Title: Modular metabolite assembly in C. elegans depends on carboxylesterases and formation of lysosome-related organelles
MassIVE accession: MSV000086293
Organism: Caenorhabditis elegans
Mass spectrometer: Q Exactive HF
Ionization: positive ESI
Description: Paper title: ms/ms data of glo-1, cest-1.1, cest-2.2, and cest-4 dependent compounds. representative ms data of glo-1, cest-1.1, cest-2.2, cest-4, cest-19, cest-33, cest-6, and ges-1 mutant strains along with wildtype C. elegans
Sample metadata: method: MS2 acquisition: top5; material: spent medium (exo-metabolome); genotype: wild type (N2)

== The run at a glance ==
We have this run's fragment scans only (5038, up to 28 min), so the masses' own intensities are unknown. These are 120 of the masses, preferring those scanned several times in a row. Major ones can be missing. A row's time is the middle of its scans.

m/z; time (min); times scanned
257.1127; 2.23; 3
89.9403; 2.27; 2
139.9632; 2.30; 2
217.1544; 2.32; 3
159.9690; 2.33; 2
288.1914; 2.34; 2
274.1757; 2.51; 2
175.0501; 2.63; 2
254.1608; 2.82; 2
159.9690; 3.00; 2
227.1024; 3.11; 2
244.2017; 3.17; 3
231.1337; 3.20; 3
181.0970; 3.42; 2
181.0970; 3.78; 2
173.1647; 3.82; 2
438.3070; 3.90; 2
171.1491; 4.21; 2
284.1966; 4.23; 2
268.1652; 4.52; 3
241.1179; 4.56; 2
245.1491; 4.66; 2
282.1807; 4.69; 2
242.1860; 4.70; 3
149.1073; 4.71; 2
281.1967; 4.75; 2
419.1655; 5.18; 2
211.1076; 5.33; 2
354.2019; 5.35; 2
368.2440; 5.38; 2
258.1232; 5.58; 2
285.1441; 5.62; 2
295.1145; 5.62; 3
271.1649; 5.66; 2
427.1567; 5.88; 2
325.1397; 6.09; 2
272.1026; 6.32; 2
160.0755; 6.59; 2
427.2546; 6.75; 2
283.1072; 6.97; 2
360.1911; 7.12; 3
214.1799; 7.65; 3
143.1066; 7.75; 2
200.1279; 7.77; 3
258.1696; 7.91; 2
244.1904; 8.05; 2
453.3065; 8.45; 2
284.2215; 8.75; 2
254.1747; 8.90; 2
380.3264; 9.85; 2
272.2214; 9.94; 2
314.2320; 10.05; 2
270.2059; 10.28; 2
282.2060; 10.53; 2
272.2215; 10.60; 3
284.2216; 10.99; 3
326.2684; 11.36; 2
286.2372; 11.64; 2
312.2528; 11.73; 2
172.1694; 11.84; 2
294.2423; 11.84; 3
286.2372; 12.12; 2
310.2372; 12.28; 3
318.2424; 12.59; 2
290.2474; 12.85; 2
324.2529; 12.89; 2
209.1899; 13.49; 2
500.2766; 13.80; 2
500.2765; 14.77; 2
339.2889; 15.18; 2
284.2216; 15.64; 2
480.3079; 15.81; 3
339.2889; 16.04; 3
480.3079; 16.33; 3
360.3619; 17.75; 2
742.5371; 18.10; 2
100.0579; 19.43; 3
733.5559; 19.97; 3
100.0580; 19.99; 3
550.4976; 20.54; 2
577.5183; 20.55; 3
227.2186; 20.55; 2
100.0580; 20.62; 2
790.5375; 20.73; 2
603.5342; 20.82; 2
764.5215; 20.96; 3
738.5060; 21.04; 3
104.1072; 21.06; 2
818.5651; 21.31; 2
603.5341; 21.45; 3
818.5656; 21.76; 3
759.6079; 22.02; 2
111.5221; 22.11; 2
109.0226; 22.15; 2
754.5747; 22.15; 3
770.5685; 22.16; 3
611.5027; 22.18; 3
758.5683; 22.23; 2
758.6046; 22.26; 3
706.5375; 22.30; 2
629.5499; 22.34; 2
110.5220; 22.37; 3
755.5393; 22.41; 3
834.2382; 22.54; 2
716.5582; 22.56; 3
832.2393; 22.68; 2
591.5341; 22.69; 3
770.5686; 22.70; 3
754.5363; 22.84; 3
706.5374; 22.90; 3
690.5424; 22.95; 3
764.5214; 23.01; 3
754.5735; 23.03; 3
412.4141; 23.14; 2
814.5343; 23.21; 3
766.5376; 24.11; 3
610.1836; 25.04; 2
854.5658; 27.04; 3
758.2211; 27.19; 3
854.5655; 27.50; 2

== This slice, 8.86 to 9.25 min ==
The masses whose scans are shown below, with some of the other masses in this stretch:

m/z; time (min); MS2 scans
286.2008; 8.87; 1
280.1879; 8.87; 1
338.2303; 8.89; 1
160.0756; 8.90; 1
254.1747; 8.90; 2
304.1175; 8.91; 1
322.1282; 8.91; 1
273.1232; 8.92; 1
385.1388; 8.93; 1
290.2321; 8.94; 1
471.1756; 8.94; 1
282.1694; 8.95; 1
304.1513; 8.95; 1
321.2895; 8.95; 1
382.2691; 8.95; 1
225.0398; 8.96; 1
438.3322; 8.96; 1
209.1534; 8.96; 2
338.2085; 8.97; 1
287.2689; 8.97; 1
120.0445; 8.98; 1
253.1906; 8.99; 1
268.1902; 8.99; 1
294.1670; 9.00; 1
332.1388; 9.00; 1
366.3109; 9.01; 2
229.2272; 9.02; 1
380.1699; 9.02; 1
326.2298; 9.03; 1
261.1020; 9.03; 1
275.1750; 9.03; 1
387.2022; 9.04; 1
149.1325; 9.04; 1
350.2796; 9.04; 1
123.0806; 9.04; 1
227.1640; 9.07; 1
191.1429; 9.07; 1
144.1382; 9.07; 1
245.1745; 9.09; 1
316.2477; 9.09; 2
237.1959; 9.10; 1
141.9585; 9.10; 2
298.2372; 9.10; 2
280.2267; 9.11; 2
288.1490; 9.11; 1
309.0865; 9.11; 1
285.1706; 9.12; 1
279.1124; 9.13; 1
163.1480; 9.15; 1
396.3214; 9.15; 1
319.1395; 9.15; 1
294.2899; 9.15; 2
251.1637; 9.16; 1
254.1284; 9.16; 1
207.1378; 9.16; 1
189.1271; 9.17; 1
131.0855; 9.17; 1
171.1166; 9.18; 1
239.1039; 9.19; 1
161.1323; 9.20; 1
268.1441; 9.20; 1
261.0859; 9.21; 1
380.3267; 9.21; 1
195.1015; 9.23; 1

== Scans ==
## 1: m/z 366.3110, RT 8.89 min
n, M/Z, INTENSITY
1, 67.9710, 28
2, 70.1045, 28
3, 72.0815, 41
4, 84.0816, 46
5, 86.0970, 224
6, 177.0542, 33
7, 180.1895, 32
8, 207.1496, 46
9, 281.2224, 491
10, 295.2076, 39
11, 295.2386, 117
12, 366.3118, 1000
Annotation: Ion formula probably C21H40N3O2+.
Candidates for C21H39N3O2 [M+H]+, with the chance of each: CCC1CN(C(=O)C(C)(C)C)CCC1CC(=O)NCCN1CCCCC1 (0.27); not listed (0.73)
Annotated peaks: 72.0815: C4H10N+; 84.0816: C5H10N+; 86.0970: C5H12N+; 207.1496: C12H19N2O+ (C9H21NO lost); 281.2224: C16H29N2O2+ (C5H11N lost); 295.2386: C17H31N2O2+ (C4H9N lost); 366.3118: C21H40N3O2+ precursor

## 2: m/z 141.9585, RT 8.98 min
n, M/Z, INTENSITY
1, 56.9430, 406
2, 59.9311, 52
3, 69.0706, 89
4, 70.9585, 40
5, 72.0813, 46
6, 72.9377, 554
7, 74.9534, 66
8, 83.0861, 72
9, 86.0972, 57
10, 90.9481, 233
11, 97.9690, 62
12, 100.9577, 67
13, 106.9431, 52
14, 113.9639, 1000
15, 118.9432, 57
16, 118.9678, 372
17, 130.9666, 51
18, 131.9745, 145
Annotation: Likely inorganic or metal-containing ion.

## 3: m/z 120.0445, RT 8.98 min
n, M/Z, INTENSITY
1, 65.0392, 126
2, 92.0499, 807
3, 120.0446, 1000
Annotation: Likely 2-Aminobenzoic acid, Nc1ccccc1C(=O)O or a close isomer (C7H7NO2, [M+H-H2O]+).
Candidates for C7H7NO2 [M+H-H2O]+, with the chance of each: 2-Aminobenzoic acid, Nc1ccccc1C(=O)O (0.47); not listed (0.53)
Annotated peaks: 65.0392: C5H5+ (C2HNO lost); 92.0499: C6H6N+ (CO lost); 120.0446: C7H6NO+ precursor

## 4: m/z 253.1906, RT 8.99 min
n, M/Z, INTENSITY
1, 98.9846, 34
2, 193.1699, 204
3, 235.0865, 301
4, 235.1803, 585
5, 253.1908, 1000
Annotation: Composition C14H25N2O2+; not identified further.
Annotated peaks: 193.1699: C12H21N2+ (C2H4O2 lost); 235.1803: C14H23N2O+ (H2O lost); 253.1908: C14H25N2O2+ precursor

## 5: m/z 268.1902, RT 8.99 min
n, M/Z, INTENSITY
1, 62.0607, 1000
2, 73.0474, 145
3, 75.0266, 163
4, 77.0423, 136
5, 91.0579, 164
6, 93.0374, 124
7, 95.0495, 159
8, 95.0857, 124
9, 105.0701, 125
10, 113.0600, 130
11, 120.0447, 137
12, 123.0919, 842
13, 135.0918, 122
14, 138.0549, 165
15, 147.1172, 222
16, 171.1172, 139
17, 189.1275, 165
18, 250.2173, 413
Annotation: Composition C15H26NO3+; not identified further.
Annotated peaks: 62.0607: C2H8NO+; 95.0495: C6H7O+ (C9H19NO2 lost); 95.0857: C7H11+ (C8H15NO3 lost); 105.0701: C8H9+ (C7H17NO3 lost); 113.0600: C6H9O2+ (C9H17NO lost); 120.0447: C7H6NO+; 138.0549: C7H8NO2+ (C8H18O lost); 147.1172: C11H15+ (C4H11NO3 lost); 171.1172: C13H15+; 189.1275: C13H17O+

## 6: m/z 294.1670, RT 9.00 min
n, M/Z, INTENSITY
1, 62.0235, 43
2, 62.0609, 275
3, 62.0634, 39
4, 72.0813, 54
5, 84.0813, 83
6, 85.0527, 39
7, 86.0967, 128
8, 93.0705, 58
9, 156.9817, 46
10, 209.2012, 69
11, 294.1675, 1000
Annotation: Composition C14H25NNaO4+; not identified further. Another ion of the same compound would help confirm this.
Annotated peaks: 62.0235: CH4NO2+; 62.0609: C2H8NO+; 72.0813: C4H10N+; 84.0813: C5H10N+; 86.0967: C5H12N+; 93.0705: C7H9+; 294.1675: C14H25NNaO4+ precursor

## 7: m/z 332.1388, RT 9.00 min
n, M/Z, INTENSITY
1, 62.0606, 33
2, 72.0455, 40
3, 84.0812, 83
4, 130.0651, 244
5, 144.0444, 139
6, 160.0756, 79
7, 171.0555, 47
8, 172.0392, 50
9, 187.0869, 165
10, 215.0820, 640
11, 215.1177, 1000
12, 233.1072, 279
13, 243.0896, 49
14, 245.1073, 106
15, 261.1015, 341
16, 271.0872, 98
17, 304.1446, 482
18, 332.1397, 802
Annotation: Losses from the precursor: CO to 304.1446. By mass alone: 144.0444 C9H6NO+, 130.0651 C9H8N+, 84.0812 C5H10N+. Possible markers: 130.0651 (indole methylene). No confident formula. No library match.

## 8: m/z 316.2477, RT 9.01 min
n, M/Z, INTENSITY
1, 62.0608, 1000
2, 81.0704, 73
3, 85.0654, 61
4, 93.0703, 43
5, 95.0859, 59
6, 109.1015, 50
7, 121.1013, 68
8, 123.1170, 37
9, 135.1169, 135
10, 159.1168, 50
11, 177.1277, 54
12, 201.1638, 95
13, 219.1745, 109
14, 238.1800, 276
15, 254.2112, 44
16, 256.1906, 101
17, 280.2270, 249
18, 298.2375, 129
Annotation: Composition C17H34NO4+; not identified further.
Annotated peaks: 62.0608: C2H8NO+; 81.0704: C6H9+; 85.0654: C5H9O+; 93.0703: C7H9+; 95.0859: C7H11+; 109.1015: C8H13+; 121.1013: C9H13+; 135.1169: C10H15+; 159.1168: C12H15+; 201.1638: C15H21+; 219.1745: C15H23O+; 238.1800: C14H24NO2+; 256.1906: C14H26NO3+ (C3H8O lost); 280.2270: C17H30NO2+ (2 H2O lost)

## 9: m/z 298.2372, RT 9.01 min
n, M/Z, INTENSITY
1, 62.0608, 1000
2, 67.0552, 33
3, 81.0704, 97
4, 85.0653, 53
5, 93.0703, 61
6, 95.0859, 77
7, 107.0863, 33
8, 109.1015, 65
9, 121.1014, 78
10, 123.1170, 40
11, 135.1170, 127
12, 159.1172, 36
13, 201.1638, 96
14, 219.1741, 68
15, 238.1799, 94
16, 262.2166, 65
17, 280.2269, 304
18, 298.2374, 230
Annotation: Composition C17H32NO3+; not identified further.
Annotated peaks: 62.0608: C2H8NO+; 81.0704: C6H9+; 85.0653: C5H9O+; 93.0703: C7H9+; 95.0859: C7H11+; 109.1015: C8H13+ (C9H19NO3 lost); 121.1014: C9H13+ (C8H19NO3 lost); 123.1170: C9H15+ (C8H17NO3 lost); 135.1170: C10H15+ (C7H17NO3 lost); 201.1638: C15H21+; 219.1741: C15H23O+; 238.1799: C14H24NO2+ (C3H8O lost); 262.2166: C17H28NO+ (2 H2O lost); 298.2374: C17H32NO3+ precursor

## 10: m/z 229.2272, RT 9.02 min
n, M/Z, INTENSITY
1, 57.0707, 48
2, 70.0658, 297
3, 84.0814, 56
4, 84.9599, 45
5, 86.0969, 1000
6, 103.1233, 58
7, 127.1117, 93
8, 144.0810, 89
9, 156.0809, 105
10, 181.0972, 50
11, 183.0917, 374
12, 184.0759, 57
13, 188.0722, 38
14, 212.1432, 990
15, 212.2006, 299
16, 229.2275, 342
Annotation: C13H29N2O+; most likely C13H28N2O as [M+H]+. No structure assigned.
Annotated peaks: 57.0707: C4H9+ (C9H20N2O lost); 70.0658: C4H8N+ (C9H21NO lost); 84.0814: C5H10N+ (C8H19NO lost); 86.0969: C5H12N+ (C8H17NO lost); 103.1233: C5H15N2+ (C8H14O lost); 127.1117: C8H15O+ (C5H14N2 lost); 212.2006: C13H26NO+ (NH3 lost); 229.2275: C13H29N2O+ precursor

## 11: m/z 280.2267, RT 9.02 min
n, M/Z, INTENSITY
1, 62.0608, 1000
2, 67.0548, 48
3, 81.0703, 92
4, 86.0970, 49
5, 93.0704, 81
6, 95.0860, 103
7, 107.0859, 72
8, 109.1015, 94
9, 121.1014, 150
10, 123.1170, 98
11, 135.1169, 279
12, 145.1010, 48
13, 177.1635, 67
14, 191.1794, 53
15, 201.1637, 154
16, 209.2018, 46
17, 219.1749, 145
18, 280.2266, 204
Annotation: N-acylethanolamine; NAE 15:3; C17H29NO2; [M+H]+.
Annotated peaks: 62.0608: C2H8NO+; 67.0548: C5H7+; 81.0703: C6H9+ (C11H21NO2 lost); 93.0704: C7H9+ (C10H21NO2 lost); 95.0860: C7H11+ (C10H19NO2 lost); 107.0859: C8H11+ (C9H19NO2 lost); 109.1015: C8H13+ (C9H17NO2 lost); 121.1014: C9H13+ (C8H17NO2 lost); 123.1170: C9H15+ (C8H15NO2 lost); 135.1169: C10H15+ (C7H15NO2 lost); 145.1010: C11H13+; 177.1635: C13H21+ (C4H9NO2 lost); 191.1794: C14H23+ (C3H7NO2 lost); 201.1637: C15H21+; 219.1749: C15H23O+ (C2H7NO lost); 280.2266: C17H30NO2+ precursor

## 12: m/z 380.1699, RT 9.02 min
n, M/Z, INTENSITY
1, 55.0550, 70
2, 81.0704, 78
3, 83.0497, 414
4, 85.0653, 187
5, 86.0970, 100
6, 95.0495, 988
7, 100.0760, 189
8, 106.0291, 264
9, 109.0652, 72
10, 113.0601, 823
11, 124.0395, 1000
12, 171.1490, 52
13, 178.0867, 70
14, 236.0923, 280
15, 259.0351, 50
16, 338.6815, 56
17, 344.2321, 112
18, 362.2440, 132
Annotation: C19H26NO7+; most likely C19H25NO7 as [M+H]+. No structure assigned. Likely class: Pyridines and derivatives.
Candidates for C19H25NO7 [M+H]+, with the chance of each: CC(CCC=CC(=O)O)OC1OC(C)C(OC(=O)c2cccnc2)CC1O (in silico) (0.20); not listed (0.80)
Annotated peaks: 55.0550: C4H7+; 81.0704: C6H9+; 83.0497: C5H7O+; 85.0653: C5H9O+; 86.0970: C5H12N+; 95.0495: C6H7O+; 100.0760: C5H10NO+; 106.0291: C6H4NO+; 109.0652: C7H9O+; 113.0601: C6H9O2+; 124.0395: C6H6NO2+; 178.0867: C10H12NO2+; 236.0923: C12H14NO4+ (C7H12O3 lost)

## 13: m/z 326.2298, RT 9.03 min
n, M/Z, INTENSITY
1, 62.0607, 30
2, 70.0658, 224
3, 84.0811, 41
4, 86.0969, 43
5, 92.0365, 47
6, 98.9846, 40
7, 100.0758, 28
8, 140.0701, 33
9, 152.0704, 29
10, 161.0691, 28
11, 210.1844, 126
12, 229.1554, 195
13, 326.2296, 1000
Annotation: C16H33NNaO4+; most likely C16H33NO4 as [M+Na]+. No structure assigned. Another ion of the same compound would help confirm this.
Annotated peaks: 62.0607: C2H8NO+; 70.0658: C4H8N+; 84.0811: C5H10N+; 86.0969: C5H12N+; 100.0758: C5H10NO+; 140.0701: C7H10NO2+; 210.1844: C11H25NNaO+ (C5H8O3 lost); 326.2296: C16H33NNaO4+ precursor

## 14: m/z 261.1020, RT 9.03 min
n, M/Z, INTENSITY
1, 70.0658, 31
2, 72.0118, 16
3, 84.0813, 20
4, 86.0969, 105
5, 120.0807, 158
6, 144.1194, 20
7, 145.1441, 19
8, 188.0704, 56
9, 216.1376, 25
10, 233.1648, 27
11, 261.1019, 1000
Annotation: Ion formula probably C17H13N2O+.

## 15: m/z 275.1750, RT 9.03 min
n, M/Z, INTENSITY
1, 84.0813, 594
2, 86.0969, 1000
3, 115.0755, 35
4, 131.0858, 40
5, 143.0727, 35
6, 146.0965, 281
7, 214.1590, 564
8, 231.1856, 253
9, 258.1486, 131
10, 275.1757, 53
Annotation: Ion formula probably C16H23N2O2+.
Annotated peaks: 84.0813: C5H10N+ (C11H13NO2 lost); 86.0969: C5H12N+ (C11H11NO2 lost); 146.0965: C10H12N+ (C6H11NO2 lost); 214.1590: C15H20N+ (CH3NO2 lost); 231.1856: C15H23N2+ (CO2 lost); 275.1757: C16H23N2O2+ precursor

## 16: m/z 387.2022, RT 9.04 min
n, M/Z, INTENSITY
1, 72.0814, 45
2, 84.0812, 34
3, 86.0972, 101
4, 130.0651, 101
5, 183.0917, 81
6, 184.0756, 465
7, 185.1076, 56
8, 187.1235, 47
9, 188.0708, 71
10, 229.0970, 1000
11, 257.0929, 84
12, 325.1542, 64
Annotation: By mass alone: 130.0651 C9H8N+, 86.0972 C5H12N+. No confident formula. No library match.

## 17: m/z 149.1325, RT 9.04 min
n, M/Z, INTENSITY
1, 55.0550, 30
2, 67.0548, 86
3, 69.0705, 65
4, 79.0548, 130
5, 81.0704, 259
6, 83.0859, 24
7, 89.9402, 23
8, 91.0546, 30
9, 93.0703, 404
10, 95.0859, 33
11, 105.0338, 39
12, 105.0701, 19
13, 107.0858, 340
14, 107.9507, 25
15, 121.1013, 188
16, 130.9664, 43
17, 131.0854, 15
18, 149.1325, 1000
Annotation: Composition C11H17+; not identified further.
Annotated peaks: 55.0550: C4H7+ (C7H10 lost); 67.0548: C5H7+ (C6H10 lost); 69.0705: C5H9+ (C6H8 lost); 79.0548: C6H7+ (C5H10 lost); 81.0704: C6H9+ (C5H8 lost); 83.0859: C6H11+ (C5H6 lost); 91.0546: C7H7+ (C4H10 lost); 93.0703: C7H9+ (C4H8 lost); 95.0859: C7H11+ (C4H6 lost); 105.0701: C8H9+ (C3H8 lost); 107.0858: C8H11+ (C3H6 lost); 121.1013: C9H13+ (C2H4 lost); 149.1325: C11H17+ precursor

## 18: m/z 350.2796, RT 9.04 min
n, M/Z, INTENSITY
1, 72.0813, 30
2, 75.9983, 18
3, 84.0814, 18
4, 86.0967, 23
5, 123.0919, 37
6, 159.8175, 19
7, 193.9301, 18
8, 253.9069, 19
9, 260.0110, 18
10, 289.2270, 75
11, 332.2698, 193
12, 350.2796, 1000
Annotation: Composition C20H36N3O2+; not identified further.
Annotated peaks: 72.0813: C4H10N+; 84.0814: C5H10N+; 86.0967: C5H12N+; 123.0919: C7H11N2+; 332.2698: C20H34N3O+ (H2O lost); 350.2796: C20H36N3O2+ precursor

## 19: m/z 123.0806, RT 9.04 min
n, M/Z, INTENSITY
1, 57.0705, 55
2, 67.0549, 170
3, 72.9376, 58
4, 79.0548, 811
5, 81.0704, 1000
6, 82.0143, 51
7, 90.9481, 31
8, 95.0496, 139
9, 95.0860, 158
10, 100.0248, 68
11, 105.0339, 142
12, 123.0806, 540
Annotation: Composition C8H11O+; not identified further.
Annotated peaks: 57.0705: C4H9+ (C4H2O lost); 67.0549: C5H7+ (C3H4O lost); 79.0548: C6H7+ (C2H4O lost); 81.0704: C6H9+ (C2H2O lost); 95.0496: C6H7O+ (C2H4 lost); 95.0860: C7H11+ (CO lost); 123.0806: C8H11O+ precursor

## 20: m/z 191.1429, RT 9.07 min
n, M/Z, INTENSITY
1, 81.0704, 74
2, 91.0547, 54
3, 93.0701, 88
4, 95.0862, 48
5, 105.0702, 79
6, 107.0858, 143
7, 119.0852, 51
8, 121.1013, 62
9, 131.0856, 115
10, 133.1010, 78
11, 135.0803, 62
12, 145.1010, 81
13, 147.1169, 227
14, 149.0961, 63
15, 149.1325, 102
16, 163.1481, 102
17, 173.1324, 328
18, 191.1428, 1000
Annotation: Composition C13H19O+; not identified further.
Annotated peaks: 81.0704: C6H9+ (C7H10O lost); 91.0547: C7H7+ (C6H12O lost); 93.0701: C7H9+ (C6H10O lost); 95.0862: C7H11+ (C6H8O lost); 105.0702: C8H9+ (C5H10O lost); 107.0858: C8H11+ (C5H8O lost); 119.0852: C9H11+ (C4H8O lost); 121.1013: C9H13+ (C4H6O lost); 131.0856: C10H11+ (C3H8O lost); 133.1010: C10H13+ (C3H6O lost); 135.0803: C9H11O+ (C4H8 lost); 145.1010: C11H13+ (C2H6O lost); 147.1169: C11H15+ (C2H4O lost); 149.0961: C10H13O+ (C3H6 lost); 149.1325: C11H17+ (C2H2O lost); 163.1481: C12H19+ (CO lost); 173.1324: C13H17+ (H2O lost); 191.1428: C13H19O+ precursor

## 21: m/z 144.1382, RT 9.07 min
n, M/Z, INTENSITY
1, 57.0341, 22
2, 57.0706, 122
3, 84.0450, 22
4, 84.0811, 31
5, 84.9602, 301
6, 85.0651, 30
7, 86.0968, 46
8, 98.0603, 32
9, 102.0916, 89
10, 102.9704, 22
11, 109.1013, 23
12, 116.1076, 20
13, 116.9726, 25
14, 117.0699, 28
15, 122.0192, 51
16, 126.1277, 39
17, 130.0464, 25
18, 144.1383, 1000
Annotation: C8H18NO+; most likely C8H17NO as [M+H]+. No structure assigned.

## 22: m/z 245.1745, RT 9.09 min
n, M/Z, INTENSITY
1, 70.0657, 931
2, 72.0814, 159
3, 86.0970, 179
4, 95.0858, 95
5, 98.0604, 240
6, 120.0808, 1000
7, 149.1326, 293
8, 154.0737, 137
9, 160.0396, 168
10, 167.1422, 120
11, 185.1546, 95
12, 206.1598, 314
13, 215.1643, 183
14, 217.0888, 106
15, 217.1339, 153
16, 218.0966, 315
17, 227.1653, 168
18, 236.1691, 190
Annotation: Losses from the precursor: H2O to 227.1653, CH2O to 215.1643. By mass alone: 120.0808 C8H10N+, 95.0858 C7H11+, 86.0970 C5H12N+, 72.0814 C4H10N+, 70.0657 C4H8N+. Possible markers: 120.0808 (phenylalanine immonium), 86.0970 (leucine or isoleucine immonium), 70.0657 (proline immonium). No confident formula. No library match.

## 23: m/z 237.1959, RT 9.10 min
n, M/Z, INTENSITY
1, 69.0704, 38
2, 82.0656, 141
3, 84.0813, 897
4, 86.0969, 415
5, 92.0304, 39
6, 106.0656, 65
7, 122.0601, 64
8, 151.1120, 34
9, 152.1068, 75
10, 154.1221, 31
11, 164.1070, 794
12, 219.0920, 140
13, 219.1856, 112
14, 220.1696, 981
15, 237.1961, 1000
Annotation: C14H25N2O+; most likely C14H24N2O as [M+H]+. No structure assigned.
Annotated peaks: 82.0656: C5H8N+ (C9H17NO lost); 84.0813: C5H10N+ (C9H15NO lost); 86.0969: C5H12N+ (C9H13NO lost); 106.0656: C7H8N+ (C7H17NO lost); 122.0601: C7H8NO+ (C7H17N lost); 152.1068: C9H14NO+ (C5H11N lost); 164.1070: C10H14NO+ (C4H11N lost); 219.1856: C14H23N2+ (H2O lost); 220.1696: C14H22NO+ (NH3 lost); 237.1961: C14H25N2O+ precursor

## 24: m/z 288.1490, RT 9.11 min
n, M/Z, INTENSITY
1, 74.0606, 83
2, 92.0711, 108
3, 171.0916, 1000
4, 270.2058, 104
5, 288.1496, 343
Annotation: Ion formula probably C19H18N3+.
Annotated peaks: 171.0916: C11H11N2+ (C8H7N lost); 288.1496: C19H18N3+ precursor

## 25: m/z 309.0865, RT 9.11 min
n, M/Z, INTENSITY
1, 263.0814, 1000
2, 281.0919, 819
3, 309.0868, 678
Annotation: [M+H]+ of C17H12N2O4, probably Flazin, O=C(O)c1cc2c([nH]c3ccccc32)c(-c2ccc(CO)o2)n1.
Candidates for C17H12N2O4 [M+H]+, with the chance of each: Flazin, O=C(O)c1cc2c([nH]c3ccccc32)c(-c2ccc(CO)o2)n1 (0.76); not listed (0.24)
Annotated peaks: 263.0814: C16H11N2O2+ (CH2O2 lost); 309.0868: C17H13N2O4+ precursor

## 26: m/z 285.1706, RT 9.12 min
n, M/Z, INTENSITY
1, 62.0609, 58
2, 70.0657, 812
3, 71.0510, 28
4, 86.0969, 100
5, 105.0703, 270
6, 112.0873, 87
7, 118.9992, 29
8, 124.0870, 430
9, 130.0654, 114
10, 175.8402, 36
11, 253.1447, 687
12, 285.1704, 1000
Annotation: Ion formula probably C16H21N4O+. Another ion of the same compound would help confirm this.
Annotated peaks: 62.0609: C2H8NO+; 70.0657: C4H8N+; 86.0969: C5H12N+ (C11H9N3O lost); 105.0703: C8H9+ (C8H12N4O lost); 112.0873: C5H10N3+ (C11H11NO lost); 124.0870: C6H10N3+ (C10H11NO lost); 130.0654: C9H8N+ (C7H13N3O lost); 253.1447: C15H17N4+ (CH4O lost); 285.1704: C16H21N4O+ precursor

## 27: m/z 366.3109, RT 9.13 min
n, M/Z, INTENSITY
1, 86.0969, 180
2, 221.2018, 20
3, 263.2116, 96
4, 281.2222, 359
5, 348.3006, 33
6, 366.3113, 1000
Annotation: C21H40N3O2+; most likely C21H39N3O2 as [M+H]+. No structure assigned.
Candidates for C21H39N3O2 [M+H]+, with the chance of each: CCC1CN(C(=O)C(C)(C)C)CCC1CC(=O)NCCN1CCCCC1 (0.27); not listed (0.73)
Annotated peaks: 86.0969: C5H12N+; 221.2018: C14H25N2+ (C7H15NO2 lost); 263.2116: C16H27N2O+ (C5H13NO lost); 281.2222: C16H29N2O2+ (C5H11N lost); 366.3113: C21H40N3O2+ precursor

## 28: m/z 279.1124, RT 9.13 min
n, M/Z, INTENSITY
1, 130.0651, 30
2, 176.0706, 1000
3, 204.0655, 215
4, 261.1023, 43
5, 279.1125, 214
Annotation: C17H15N2O2+; most likely C17H14N2O2 as [M+H]+. No structure assigned.
Annotated peaks: 176.0706: C10H10NO2+ (C7H5N lost); 261.1023: C17H13N2O+ (H2O lost); 279.1125: C17H15N2O2+ precursor

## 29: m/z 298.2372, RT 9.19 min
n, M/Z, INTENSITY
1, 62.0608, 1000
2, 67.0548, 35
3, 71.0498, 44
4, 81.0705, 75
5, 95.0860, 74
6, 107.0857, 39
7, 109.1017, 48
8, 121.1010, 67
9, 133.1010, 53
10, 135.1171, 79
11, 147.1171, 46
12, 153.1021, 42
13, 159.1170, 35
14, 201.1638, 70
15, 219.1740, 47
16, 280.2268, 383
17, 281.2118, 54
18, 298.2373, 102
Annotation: A weak lead: NAE 15:2;O, C17H31NO3, [M+H]+.
Annotated peaks: 62.0608: C2H8NO+; 71.0498: C4H7O+; 81.0705: C6H9+; 95.0860: C7H11+; 109.1017: C8H13+ (C9H19NO3 lost); 121.1010: C9H13+ (C8H19NO3 lost); 133.1010: C10H13+; 135.1171: C10H15+ (C7H17NO3 lost); 147.1171: C11H15+; 201.1638: C15H21+; 219.1740: C15H23O+; 281.2118: C17H29O3+ (NH3 lost); 298.2373: C17H32NO3+ precursor

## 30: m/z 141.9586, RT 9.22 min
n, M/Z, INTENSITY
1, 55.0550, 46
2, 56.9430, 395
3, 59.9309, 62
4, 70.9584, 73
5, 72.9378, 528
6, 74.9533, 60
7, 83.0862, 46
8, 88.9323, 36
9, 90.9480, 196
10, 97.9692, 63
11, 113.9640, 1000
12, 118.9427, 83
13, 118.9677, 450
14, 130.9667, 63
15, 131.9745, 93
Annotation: Likely inorganic or metal-containing ion.

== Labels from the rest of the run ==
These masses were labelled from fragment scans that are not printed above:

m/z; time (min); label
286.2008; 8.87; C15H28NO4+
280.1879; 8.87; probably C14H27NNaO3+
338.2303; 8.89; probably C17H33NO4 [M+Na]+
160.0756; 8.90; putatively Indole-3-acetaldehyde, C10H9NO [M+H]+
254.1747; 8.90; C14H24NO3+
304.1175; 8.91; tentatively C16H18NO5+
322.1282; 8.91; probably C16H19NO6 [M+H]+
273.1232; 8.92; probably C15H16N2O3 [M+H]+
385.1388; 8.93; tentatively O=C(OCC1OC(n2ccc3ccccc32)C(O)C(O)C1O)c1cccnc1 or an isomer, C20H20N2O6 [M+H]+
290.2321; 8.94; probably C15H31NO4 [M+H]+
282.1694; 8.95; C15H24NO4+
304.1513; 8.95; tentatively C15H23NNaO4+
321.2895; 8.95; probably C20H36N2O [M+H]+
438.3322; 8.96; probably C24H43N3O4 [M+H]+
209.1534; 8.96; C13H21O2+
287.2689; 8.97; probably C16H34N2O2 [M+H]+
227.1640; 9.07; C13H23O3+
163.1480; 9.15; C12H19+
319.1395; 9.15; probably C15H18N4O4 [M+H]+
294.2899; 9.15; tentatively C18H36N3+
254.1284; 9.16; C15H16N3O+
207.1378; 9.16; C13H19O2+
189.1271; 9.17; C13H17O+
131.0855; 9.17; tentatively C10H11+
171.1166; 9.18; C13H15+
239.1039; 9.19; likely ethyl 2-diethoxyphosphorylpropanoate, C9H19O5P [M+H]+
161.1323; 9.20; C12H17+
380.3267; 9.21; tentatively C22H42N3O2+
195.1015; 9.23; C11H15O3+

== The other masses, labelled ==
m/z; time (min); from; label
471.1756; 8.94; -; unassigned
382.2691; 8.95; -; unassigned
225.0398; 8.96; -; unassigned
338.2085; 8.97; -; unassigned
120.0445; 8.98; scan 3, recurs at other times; likely 2-Aminobenzoic acid or an isomer, C7H7NO2 [M+H-H2O]+ (perhaps background, or a peak's tail)
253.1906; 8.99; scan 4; C14H25N2O2+
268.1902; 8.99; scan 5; C15H26NO3+
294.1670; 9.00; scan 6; probably C14H25NNaO4+
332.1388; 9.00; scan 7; unassigned
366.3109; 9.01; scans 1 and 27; probably C21H39N3O2 [M+H]+
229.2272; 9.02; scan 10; probably C13H28N2O [M+H]+
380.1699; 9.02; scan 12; probably C19H25NO7 [M+H]+
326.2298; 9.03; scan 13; probably C16H33NO4 [M+Na]+
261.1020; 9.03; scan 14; tentatively C17H13N2O+
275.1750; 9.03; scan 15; tentatively C16H23N2O2+
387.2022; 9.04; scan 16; unassigned
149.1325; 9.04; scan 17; C11H17+
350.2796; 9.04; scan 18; C20H36N3O2+
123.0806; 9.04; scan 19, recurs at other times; C8H11O+ (perhaps background, or a peak's tail)
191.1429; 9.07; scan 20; C13H19O+
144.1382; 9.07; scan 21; probably C8H17NO [M+H]+
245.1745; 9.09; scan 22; unassigned
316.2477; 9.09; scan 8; C17H34NO4+
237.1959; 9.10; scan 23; probably C14H24N2O [M+H]+
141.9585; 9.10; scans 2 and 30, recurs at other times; probably an inorganic or metal-containing ion (perhaps background, or a peak's tail)
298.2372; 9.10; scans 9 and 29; tentatively NAE 15:2;O, C17H31NO3 [M+H]+
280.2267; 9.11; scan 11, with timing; NAE 15:3, C17H29NO2 [M+H]+, though it may just be [M+H-H2O]+ of the molecule that gives 298.2372 (tentatively NAE 15:2;O)
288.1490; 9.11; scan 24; tentatively C19H18N3+
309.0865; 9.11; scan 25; likely Flazin, C17H12N2O4 [M+H]+
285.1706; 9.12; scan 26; tentatively C16H21N4O+
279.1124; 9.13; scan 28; probably C17H14N2O2 [M+H]+
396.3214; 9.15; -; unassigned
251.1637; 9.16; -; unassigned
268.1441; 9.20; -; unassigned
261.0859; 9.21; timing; probably [M+Na]+ of the molecule that gives 239.1039 (likely ethyl 2-diethoxyphosphorylpropanoate)

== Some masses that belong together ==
- At 9.19 min, 2 masses probably come from one molecule, likely ethyl 2-diethoxyphosphorylpropanoate (C9H19O5P): 239.1039 [M+H]+ and 261.0859 [M+Na]+.